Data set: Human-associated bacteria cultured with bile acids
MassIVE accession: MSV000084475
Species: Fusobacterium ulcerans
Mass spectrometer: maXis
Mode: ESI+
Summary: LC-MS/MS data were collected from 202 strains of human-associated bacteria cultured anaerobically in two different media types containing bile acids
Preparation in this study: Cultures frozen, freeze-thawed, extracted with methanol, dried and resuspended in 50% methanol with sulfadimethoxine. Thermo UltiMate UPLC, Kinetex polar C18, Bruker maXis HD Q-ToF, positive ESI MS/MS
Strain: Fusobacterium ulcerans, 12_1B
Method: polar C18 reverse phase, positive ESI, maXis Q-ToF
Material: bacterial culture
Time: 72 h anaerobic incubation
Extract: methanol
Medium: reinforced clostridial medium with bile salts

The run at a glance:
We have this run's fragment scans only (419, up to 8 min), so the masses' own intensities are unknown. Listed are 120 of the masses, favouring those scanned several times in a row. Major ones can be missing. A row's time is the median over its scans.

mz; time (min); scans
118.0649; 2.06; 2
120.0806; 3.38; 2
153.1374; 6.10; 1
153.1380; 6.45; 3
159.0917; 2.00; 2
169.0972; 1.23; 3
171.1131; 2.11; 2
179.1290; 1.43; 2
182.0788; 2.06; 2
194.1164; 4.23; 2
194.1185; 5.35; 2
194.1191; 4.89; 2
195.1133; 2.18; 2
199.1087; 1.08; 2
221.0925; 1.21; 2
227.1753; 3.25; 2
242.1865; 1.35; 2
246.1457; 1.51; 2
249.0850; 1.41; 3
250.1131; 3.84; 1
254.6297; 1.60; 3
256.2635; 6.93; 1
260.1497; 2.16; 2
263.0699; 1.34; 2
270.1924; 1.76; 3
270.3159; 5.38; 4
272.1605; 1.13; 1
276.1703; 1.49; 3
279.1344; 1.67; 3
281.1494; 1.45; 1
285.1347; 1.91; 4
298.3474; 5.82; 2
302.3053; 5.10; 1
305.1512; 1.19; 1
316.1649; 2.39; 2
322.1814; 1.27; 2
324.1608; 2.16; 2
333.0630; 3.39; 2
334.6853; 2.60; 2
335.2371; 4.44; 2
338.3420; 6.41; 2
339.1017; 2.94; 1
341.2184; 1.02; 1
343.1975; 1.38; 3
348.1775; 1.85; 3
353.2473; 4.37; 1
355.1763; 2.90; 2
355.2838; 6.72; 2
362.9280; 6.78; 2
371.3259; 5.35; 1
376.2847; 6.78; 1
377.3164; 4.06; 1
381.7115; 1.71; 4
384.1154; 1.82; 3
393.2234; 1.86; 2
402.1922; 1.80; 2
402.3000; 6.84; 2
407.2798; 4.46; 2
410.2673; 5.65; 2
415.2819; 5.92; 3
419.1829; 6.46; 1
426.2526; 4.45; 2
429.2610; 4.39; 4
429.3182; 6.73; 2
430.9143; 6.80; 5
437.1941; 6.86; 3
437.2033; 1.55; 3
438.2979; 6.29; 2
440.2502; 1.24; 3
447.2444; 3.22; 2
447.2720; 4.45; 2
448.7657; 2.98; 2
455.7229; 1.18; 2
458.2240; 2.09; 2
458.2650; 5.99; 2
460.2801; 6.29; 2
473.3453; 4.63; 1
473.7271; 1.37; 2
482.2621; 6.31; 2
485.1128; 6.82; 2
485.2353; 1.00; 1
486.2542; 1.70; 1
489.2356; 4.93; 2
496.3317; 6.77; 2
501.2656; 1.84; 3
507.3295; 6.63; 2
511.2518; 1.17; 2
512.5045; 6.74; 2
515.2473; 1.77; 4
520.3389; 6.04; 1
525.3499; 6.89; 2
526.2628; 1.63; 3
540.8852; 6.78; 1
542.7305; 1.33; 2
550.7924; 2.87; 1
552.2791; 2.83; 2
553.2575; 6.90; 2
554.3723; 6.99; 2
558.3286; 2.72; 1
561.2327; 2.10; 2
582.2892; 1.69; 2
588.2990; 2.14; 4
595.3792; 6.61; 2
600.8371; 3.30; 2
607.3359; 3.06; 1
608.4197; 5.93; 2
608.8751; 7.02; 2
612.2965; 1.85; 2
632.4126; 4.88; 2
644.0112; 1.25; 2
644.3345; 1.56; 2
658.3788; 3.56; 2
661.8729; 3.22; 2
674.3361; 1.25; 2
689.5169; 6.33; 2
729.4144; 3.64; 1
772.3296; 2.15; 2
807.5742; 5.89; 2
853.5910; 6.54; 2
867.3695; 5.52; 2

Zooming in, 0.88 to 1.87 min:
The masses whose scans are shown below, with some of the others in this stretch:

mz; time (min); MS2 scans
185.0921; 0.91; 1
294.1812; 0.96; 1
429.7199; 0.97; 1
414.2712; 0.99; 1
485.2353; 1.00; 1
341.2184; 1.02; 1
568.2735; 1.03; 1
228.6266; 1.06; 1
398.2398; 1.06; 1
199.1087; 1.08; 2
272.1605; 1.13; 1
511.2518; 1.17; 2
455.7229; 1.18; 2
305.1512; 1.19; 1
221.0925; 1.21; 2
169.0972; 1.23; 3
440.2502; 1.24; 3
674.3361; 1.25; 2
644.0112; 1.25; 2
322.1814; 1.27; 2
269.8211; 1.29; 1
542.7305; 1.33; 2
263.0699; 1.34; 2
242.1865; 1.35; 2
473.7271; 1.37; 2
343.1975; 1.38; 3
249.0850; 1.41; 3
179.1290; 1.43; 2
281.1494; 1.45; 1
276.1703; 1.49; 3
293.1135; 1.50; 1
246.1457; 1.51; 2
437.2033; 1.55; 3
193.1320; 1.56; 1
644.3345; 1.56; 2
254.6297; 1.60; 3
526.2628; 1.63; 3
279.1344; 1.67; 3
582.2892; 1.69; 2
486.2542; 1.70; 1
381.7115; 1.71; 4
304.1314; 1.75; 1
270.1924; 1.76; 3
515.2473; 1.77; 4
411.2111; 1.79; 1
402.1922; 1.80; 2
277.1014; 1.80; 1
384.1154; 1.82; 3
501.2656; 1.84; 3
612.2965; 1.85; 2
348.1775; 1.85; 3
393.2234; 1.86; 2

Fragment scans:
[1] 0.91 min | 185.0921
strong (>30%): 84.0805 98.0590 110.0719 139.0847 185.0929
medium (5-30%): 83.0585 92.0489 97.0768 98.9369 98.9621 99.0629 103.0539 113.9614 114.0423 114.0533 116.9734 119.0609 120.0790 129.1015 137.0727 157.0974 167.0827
C8H13N2O3+; most likely C8H12N2O3 as [M+H]+. No structure assigned. Estimated probability 0.81.
Fragment ions: m/z 185.0929 C8H13N2O3+ precursor | m/z 157.0974 C7H13N2O2+ (CO lost) | m/z 129.1015 C6H13N2O+ (C2O2 lost) | m/z 119.0609 C7H7N2+ | m/z 98.0590 C5H8NO+ (C3H5NO2 lost) | m/z 97.0768 C5H9N2+ (C3H4O3 lost) | m/z 92.0489 C6H6N+ (C2H7NO3 lost) | m/z 84.0805 C5H10N+ (C3H3NO3 lost)

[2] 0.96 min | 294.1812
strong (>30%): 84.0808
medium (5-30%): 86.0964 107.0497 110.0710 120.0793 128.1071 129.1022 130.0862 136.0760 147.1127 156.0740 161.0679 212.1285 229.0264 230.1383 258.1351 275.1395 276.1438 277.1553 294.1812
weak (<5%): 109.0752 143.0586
Tentatively Lysylphenylalanine, NCCCCC(N)C(=O)NC(Cc1ccccc1)C(=O)O or a related isomer (C15H23N3O3, [M+H]+). Estimated probability 0.62. Class: Carboxylic acids and derivatives.
Fragment ions: m/z 294.1812 C15H24N3O3+ precursor | m/z 277.1553 C15H21N2O3+ (NH3 lost) | m/z 258.1351 C15H18N2O2+• | m/z 212.1285 C11H18NO3+ (C4H6N2 lost) | m/z 147.1127 C6H15N2O2+ (C9H9NO lost) | m/z 136.0760 C8H10NO+ (C7H14N2O2 lost) | m/z 130.0862 C6H12NO2+ (C9H12N2O lost) | m/z 129.1022 C6H13N2O+ (C9H11NO2 lost) | m/z 128.1071 C7H14NO+ (C8H10N2O2 lost) | m/z 110.0710 C5H8N3+ (C10H16O3 lost) | m/z 109.0752 C6H9N2+ (C9H15NO3 lost) | m/z 107.0497 C7H7O+ (C8H17N3O2 lost) | m/z 86.0964 C5H12N+ | m/z 84.0808 C5H10N+

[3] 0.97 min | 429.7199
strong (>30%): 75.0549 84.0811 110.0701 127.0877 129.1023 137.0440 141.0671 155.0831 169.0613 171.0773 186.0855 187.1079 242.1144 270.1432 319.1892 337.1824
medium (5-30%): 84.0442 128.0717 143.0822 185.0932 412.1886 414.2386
By mass alone: 84.0811 C5H10N+, 84.0442 C4H6NO+, 75.0549 C2H7N2O+.

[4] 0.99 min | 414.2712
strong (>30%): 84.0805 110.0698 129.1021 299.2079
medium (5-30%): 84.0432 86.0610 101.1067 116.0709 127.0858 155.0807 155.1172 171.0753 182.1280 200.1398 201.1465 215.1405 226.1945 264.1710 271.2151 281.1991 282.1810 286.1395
Tentative composition C19H36N5O5+. Estimated probability 0.52.
Fragment ions: m/z 299.2079 C14H27N4O3+ (C5H9NO2 lost) | m/z 286.1395 C12H20N3O5+ (C7H16N2 lost) | m/z 282.1810 C14H24N3O3+ (C5H12N2O2 lost) | m/z 281.1991 C16H27NO3+• | m/z 264.1710 C14H22N3O2+ (C5H14N2O3 lost) | m/z 215.1405 C13H17N3+• | m/z 200.1398 C9H18N3O2+ | m/z 182.1280 C9H16N3O+ | m/z 171.0753 C5H9N5O2+• | m/z 155.1172 C8H15N2O+ | m/z 155.0807 C7H11N2O2+ | m/z 129.1021 C6H13N2O+ | m/z 127.0858 C6H11N2O+ | m/z 116.0709 C5H10NO2+ | m/z 101.1067 C5H13N2+ | m/z 84.0805 C5H10N+

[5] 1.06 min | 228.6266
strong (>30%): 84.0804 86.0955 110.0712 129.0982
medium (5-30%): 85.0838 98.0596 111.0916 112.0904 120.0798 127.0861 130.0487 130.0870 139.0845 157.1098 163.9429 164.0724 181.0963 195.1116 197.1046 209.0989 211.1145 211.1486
Not annotated.

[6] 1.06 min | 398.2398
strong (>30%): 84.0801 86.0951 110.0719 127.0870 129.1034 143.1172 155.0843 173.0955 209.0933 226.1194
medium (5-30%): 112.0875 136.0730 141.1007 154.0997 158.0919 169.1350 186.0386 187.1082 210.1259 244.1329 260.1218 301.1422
By mass alone: 158.0919 C6H12N3O2+, 127.0870 C6H11N2O+, 84.0801 C5H10N+.

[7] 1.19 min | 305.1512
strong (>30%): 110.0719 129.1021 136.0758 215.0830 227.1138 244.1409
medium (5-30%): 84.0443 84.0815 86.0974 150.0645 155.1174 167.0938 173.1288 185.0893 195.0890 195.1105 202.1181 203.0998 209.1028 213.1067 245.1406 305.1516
By mass alone: 136.0758 C8H10NO+, 84.0815 C5H10N+, 84.0443 C4H6NO+.

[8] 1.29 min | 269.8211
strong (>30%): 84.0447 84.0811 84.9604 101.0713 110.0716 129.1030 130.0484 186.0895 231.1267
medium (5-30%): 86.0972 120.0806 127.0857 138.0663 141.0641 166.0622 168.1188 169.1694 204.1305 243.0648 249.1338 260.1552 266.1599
No confident match or formula.

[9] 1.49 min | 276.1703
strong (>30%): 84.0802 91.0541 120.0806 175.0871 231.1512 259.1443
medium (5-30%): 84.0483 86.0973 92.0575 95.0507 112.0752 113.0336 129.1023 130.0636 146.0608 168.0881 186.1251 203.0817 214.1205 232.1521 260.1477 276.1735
Composition C15H22N3O2+; not identified further. Estimated probability 1.00. Class: Carboxylic acids and derivatives.
Ranked candidates for C15H21N3O2 [M+H]+: 3-(4-aminobutyl)-6-benzylpiperazine-2,5-dione, NCCCCC1NC(=O)C(Cc2ccccc2)NC1=O, p=0.41 | other, p=0.59
Fragment ions: m/z 276.1735 C15H22N3O2+ precursor | m/z 259.1443 C15H19N2O2+ (NH3 lost) | m/z 203.0817 C11H11N2O2+ (C4H11N lost) | m/z 175.0871 C10H11N2O+ (C5H11NO lost) | m/z 146.0608 C9H8NO+ (C6H14N2O lost) | m/z 129.1023 C6H13N2O+ (C9H9NO lost) | m/z 120.0806 C8H10N+ (C7H12N2O2 lost) | m/z 113.0336 C4H5N2O2+ (C11H17N lost) | m/z 112.0752 C6H10NO+ (C9H12N2O lost) | m/z 91.0541 C7H7+ (C8H15N3O2 lost) | m/z 86.0973 C5H12N+ (C10H10N2O2 lost) | m/z 84.0802 C5H10N+ (C10H12N2O2 lost)

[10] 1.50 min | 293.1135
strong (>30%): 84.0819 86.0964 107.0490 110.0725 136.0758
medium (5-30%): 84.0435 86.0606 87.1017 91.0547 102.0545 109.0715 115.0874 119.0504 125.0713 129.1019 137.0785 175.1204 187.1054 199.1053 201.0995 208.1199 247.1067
C14H17N2O5+; most likely C14H16N2O5 as [M+H]+. No structure assigned. Estimated probability 0.78. Class: Carboxylic acids and derivatives.
Fragment ions: m/z 247.1067 C13H15N2O3+ (CH2O2 lost) | m/z 136.0758 C8H10NO+ (C6H7NO4 lost) | m/z 129.1019 C6H13N2O+ (C8H4O4 lost) | m/z 125.0713 C6H9N2O+ (C8H8O4 lost) | m/z 115.0874 C5H11N2O+ (C9H6O4 lost) | m/z 107.0490 C7H7O+ (C7H10N2O4 lost) | m/z 102.0545 C4H8NO2+ (C10H9NO3 lost) | m/z 91.0547 C7H7+ | m/z 86.0964 C5H12N+ | m/z 86.0606 C4H8NO+ | m/z 84.0435 C4H6NO+

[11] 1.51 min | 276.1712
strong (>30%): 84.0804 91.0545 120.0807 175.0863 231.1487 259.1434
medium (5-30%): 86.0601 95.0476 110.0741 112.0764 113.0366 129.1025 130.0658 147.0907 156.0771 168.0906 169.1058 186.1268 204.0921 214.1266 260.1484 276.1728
Composition C15H22N3O2+; not identified further. Estimated probability 1.00. Class: Carboxylic acids and derivatives.
Ranked candidates for C15H21N3O2 [M+H]+: 3-(4-aminobutyl)-6-benzylpiperazine-2,5-dione, NCCCCC1NC(=O)C(Cc2ccccc2)NC1=O, p=0.41 | other, p=0.59
Fragment ions: m/z 276.1728 C15H22N3O2+ precursor | m/z 259.1434 C15H19N2O2+ (NH3 lost) | m/z 231.1487 C14H19N2O+ (CH3NO lost) | m/z 186.1268 C13H16N+ (C2H6N2O2 lost) | m/z 175.0863 C10H11N2O+ (C5H11NO lost) | m/z 156.0771 C6H10N3O2+ (C9H12 lost) | m/z 147.0907 C9H11N2+ (C6H11NO2 lost) | m/z 130.0658 C9H8N+ (C6H14N2O2 lost) | m/z 129.1025 C6H13N2O+ (C9H9NO lost) | m/z 120.0807 C8H10N+ (C7H12N2O2 lost) | m/z 112.0764 C6H10NO+ (C9H12N2O lost) | m/z 91.0545 C7H7+ (C8H15N3O2 lost) | m/z 86.0601 C4H8NO+ (C11H14N2O lost) | m/z 84.0804 C5H10N+ (C10H12N2O2 lost)

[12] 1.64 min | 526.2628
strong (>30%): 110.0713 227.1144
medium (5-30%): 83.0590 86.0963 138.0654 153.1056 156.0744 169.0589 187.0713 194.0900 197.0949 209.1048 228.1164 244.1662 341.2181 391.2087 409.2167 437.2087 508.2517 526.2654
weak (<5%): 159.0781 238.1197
C22H36N7O8+; most likely C22H35N7O8 as [M+H]+. No structure assigned. Estimated probability 0.95. Class: Polypeptides.
Ranked candidates for C22H35N7O8 [M+H]+: CCC(C)C(NC(=O)CNC(=O)C(N)CCC(=O)O)C(=O)NC(Cc1cnc[nH]1)C(=O)NC(C)C(=O)O (in silico), p=0.14 | CC(C)CC(NC(=O)CNC(=O)C(N)CCC(=O)O)C(=O)NC(Cc1cnc[nH]1)C(=O)NC(C)C(=O)O, p=0.08 | other, p=0.78
Fragment ions: m/z 526.2654 C22H36N7O8+ precursor | m/z 508.2517 C22H34N7O7+ (H2O lost) | m/z 244.1662 C11H22N3O3+ | m/z 227.1144 C9H15N4O3+ | m/z 209.1048 C11H15NO3+• | m/z 187.0713 C7H11N2O4+ | m/z 138.0654 C6H8N3O+ | m/z 110.0713 C5H8N3+ | m/z 86.0963 C5H12N+

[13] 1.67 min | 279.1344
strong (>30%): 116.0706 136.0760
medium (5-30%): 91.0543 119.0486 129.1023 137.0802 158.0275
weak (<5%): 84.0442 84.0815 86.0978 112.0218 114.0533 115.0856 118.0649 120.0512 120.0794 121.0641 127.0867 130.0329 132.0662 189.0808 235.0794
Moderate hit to tyrosyl-proline, NC(Cc1ccc(O)cc1)C(=O)N1CCCC1C(=O)O; C14H18N2O4 as [M+H]+. The formula is firmer than the structure. Compound class: Organic acids and derivatives / Carboxylic acids and derivatives.
Fragment ions: m/z 136.0760 C8H10NO+ (C6H9NO3 lost) | m/z 121.0641 C8H9O+ (C6H10N2O3 lost) | m/z 119.0486 C8H7O+ (C6H12N2O3 lost) | m/z 116.0706 C5H10NO2+ (C9H9NO2 lost) | m/z 91.0543 C7H7+ (C7H12N2O4 lost) | m/z 84.0815 C5H10N+ (C9H9NO4 lost) | m/z 84.0442 C4H6NO+ (C10H13NO3 lost)

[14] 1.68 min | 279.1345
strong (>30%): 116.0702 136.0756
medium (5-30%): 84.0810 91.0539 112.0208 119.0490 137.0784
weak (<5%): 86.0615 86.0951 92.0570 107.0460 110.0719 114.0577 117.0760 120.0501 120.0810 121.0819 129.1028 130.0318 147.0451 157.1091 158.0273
C14H18N2O4, [M+H]+: tyrosyl-proline or an isomer (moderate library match). NC(Cc1ccc(O)cc1)C(=O)N1CCCC1C(=O)O. (Organic acids and derivatives > Carboxylic acids and derivatives).
Fragment ions: m/z 136.0756 C8H10NO+ (C6H9NO3 lost) | m/z 120.0810 C8H10N+ (C6H9NO4 lost) | m/z 119.0490 C8H7O+ (C6H12N2O3 lost) | m/z 116.0702 C5H10NO2+ (C9H9NO2 lost) | m/z 91.0539 C7H7+ (C7H12N2O4 lost) | m/z 84.0810 C5H10N+ (C9H9NO4 lost)

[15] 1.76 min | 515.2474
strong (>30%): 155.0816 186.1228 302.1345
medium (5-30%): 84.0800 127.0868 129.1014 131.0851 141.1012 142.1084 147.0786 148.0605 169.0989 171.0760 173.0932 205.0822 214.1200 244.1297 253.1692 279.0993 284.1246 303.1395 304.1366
C21H35N6O9+; most likely C21H34N6O9 as [M+H]+. No structure assigned. Estimated probability 0.94. Class: Carboxylic acids and derivatives.
Ranked candidates for C21H34N6O9 [M+H]+: CC(C)C(NC(=O)C(N)CC(N)=O)C(=O)N1CCCC1C(=O)NCC(=O)NC(CCC(=O)O)C(=O)O (in silico), p=0.21 | other, p=0.79
Fragment ions: m/z 302.1345 C12H20N3O6+ | m/z 284.1246 C12H18N3O5+ | m/z 279.0993 C14H11N6O+ | m/z 253.1692 C17H21N2+ | m/z 244.1297 C10H18N3O4+ | m/z 186.1228 C8H16N3O2+ | m/z 171.0760 C7H11N2O3+ | m/z 155.0816 C7H11N2O2+ | m/z 148.0605 C5H10NO4+ | m/z 142.1084 C5H12N5+ | m/z 131.0851 C10H11+ | m/z 129.1014 C6H13N2O+ | m/z 127.0868 C6H11N2O+ | m/z 84.0800 C5H10N+

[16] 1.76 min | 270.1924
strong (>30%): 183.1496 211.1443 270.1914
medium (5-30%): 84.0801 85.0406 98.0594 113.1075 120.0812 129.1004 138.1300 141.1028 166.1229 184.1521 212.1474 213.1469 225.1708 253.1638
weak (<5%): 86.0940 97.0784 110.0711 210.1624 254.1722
C12H24N5O2+; most likely C12H23N5O2 as [M+H]+. No structure assigned. Estimated probability 0.96. Class: Carboxylic acids and derivatives.
Ranked candidates for C12H23N5O2 [M+H]+: cyclo(L-Leu-Arg), CC(C)CC1NC(=O)C(CCCNC(=N)N)NC1=O, p=0.49 | CCC(C)C1NC(=O)C(CCCNC(=N)N)NC1=O (in silico), p=0.08 | other, p=0.43
Fragment ions: m/z 270.1914 C12H24N5O2+ precursor | m/z 225.1708 C11H21N4O+ (CH3NO lost) | m/z 211.1443 C11H19N2O2+ (CH5N3 lost) | m/z 183.1496 C10H19N2O+ (C2H5N3O lost) | m/z 166.1229 C10H16NO+ (C2H8N4O lost) | m/z 141.1028 C7H13N2O+ (C5H11N3O lost) | m/z 120.0812 C8H10N+ (C4H14N4O2 lost) | m/z 113.1075 C6H13N2+ (C6H11N3O2 lost) | m/z 110.0711 C5H8N3+ (C7H16N2O2 lost) | m/z 98.0594 C5H8NO+ (C7H16N4O lost) | m/z 85.0406 C3H5N2O+ (C9H19N3O lost) | m/z 84.0801 C5H10N+ (C7H14N4O2 lost)

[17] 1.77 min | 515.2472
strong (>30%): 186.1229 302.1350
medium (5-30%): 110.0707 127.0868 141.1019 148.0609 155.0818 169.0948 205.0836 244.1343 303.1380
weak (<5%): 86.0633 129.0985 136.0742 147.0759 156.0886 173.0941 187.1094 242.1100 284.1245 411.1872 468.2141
C21H35N6O9+; most likely C21H34N6O9 as [M+H]+. No structure assigned. Estimated probability 0.95. Class: Carboxylic acids and derivatives.
Ranked candidates for C21H34N6O9 [M+H]+: CC(C)C(NC(=O)C(N)CC(N)=O)C(=O)N1CCCC1C(=O)NCC(=O)NC(CCC(=O)O)C(=O)O (in silico), p=0.21 | other, p=0.79
Fragment ions: m/z 302.1350 C12H20N3O6+ | m/z 244.1343 C15H18NO2+ | m/z 205.0836 C8H9N6O+ | m/z 186.1229 C8H16N3O2+ | m/z 169.0948 C6H11N5O+• | m/z 156.0886 C5H10N5O+ | m/z 155.0818 C7H11N2O2+ | m/z 141.1019 C7H13N2O+ | m/z 127.0868 C6H11N2O+ | m/z 110.0707 C5H8N3+

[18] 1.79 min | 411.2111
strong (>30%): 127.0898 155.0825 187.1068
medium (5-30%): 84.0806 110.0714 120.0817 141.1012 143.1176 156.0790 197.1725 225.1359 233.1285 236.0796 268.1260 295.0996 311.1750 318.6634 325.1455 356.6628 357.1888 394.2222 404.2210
By mass alone: 120.0817 C8H10N+, 84.0806 C5H10N+.

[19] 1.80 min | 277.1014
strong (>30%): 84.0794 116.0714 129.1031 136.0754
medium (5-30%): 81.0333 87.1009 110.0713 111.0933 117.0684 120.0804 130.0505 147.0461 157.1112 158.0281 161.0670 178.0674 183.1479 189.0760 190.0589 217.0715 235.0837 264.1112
By mass alone: 120.0804 C8H10N+, 116.0714 C5H10NO2+.

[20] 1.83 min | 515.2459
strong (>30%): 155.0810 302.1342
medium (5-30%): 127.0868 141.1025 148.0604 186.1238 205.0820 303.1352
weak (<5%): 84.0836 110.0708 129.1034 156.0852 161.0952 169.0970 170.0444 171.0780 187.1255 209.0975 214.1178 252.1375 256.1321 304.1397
C21H35N6O9+; most likely C21H34N6O9 as [M+H]+. No structure assigned. Estimated probability 0.97. Class: Carboxylic acids and derivatives.
Ranked candidates for C21H34N6O9 [M+H]+: CC(C)C(NC(=O)C(N)CC(N)=O)C(=O)N1CCCC1C(=O)NCC(=O)NC(CCC(=O)O)C(=O)O (in silico), p=0.21 | other, p=0.79
Fragment ions: m/z 302.1342 C12H20N3O6+ | m/z 186.1238 C8H16N3O2+ | m/z 169.0970 C8H13N2O2+ | m/z 155.0810 C7H11N2O2+ | m/z 148.0604 C5H10NO4+ | m/z 141.1025 C7H13N2O+ | m/z 127.0868 C6H11N2O+

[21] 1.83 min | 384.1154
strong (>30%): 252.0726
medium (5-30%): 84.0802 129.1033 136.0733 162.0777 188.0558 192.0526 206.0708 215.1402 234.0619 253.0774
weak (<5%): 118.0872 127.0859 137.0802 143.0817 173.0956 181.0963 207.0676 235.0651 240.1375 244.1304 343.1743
Level 3: C14H17N5O8 | [M+H]+ | S-N6-succinyladenosine or isomer | O=C(O)CC(Nc1ncnc2c1ncn2C1OC(CO)C(O)C1O)C(=O)O. Class: Nucleosides, nucleotides, and analogues > Purine nucleosides.
Fragment ions: m/z 252.0726 C9H10N5O4+ (C5H8O4 lost) | m/z 206.0708 C13H8N3+ | m/z 162.0777 C7H8N5+

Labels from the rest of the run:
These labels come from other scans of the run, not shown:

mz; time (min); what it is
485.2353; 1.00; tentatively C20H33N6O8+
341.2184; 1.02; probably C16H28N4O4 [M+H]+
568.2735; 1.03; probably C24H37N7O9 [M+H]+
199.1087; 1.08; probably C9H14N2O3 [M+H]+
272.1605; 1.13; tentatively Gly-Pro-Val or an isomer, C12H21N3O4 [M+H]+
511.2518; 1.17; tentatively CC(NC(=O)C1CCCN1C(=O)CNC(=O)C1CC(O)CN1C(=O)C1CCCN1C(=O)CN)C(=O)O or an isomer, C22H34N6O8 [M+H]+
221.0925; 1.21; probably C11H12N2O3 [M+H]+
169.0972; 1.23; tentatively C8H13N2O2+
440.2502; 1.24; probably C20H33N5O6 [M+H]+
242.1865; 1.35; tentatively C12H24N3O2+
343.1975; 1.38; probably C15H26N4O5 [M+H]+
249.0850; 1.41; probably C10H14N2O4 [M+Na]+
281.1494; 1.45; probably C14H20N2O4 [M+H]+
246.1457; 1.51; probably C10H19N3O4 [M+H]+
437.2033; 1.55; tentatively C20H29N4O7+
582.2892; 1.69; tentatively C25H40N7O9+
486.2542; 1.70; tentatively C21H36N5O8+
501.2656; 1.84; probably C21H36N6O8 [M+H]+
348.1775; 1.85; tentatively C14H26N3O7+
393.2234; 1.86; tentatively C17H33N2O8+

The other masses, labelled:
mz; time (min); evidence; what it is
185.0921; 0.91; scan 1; probably C8H12N2O3 [M+H]+
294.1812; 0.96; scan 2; tentatively Lysylphenylalanine or an isomer, C15H23N3O3 [M+H]+
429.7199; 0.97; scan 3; unknown
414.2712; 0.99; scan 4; tentatively C19H36N5O5+
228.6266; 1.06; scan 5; unknown
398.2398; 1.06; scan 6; unknown
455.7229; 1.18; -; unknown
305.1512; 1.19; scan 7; unknown
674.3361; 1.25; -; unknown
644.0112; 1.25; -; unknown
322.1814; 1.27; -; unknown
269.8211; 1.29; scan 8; unknown
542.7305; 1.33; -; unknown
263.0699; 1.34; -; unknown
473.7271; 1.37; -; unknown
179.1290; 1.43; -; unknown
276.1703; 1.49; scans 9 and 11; C15H22N3O2+
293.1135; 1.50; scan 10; probably C14H16N2O5 [M+H]+
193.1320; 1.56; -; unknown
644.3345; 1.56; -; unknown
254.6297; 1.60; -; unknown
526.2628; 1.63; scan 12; probably C22H35N7O8 [M+H]+
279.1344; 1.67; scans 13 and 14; tentatively tyrosyl-proline or an isomer, C14H18N2O4 [M+H]+
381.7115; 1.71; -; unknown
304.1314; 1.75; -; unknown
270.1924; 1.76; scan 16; probably C12H23N5O2 [M+H]+
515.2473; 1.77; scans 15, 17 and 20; probably C21H34N6O9 [M+H]+
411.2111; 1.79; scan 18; unknown
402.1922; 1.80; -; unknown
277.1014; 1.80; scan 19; unknown
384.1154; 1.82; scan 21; tentatively S-N6-succinyladenosine or an isomer, C14H17N5O8 [M+H]+
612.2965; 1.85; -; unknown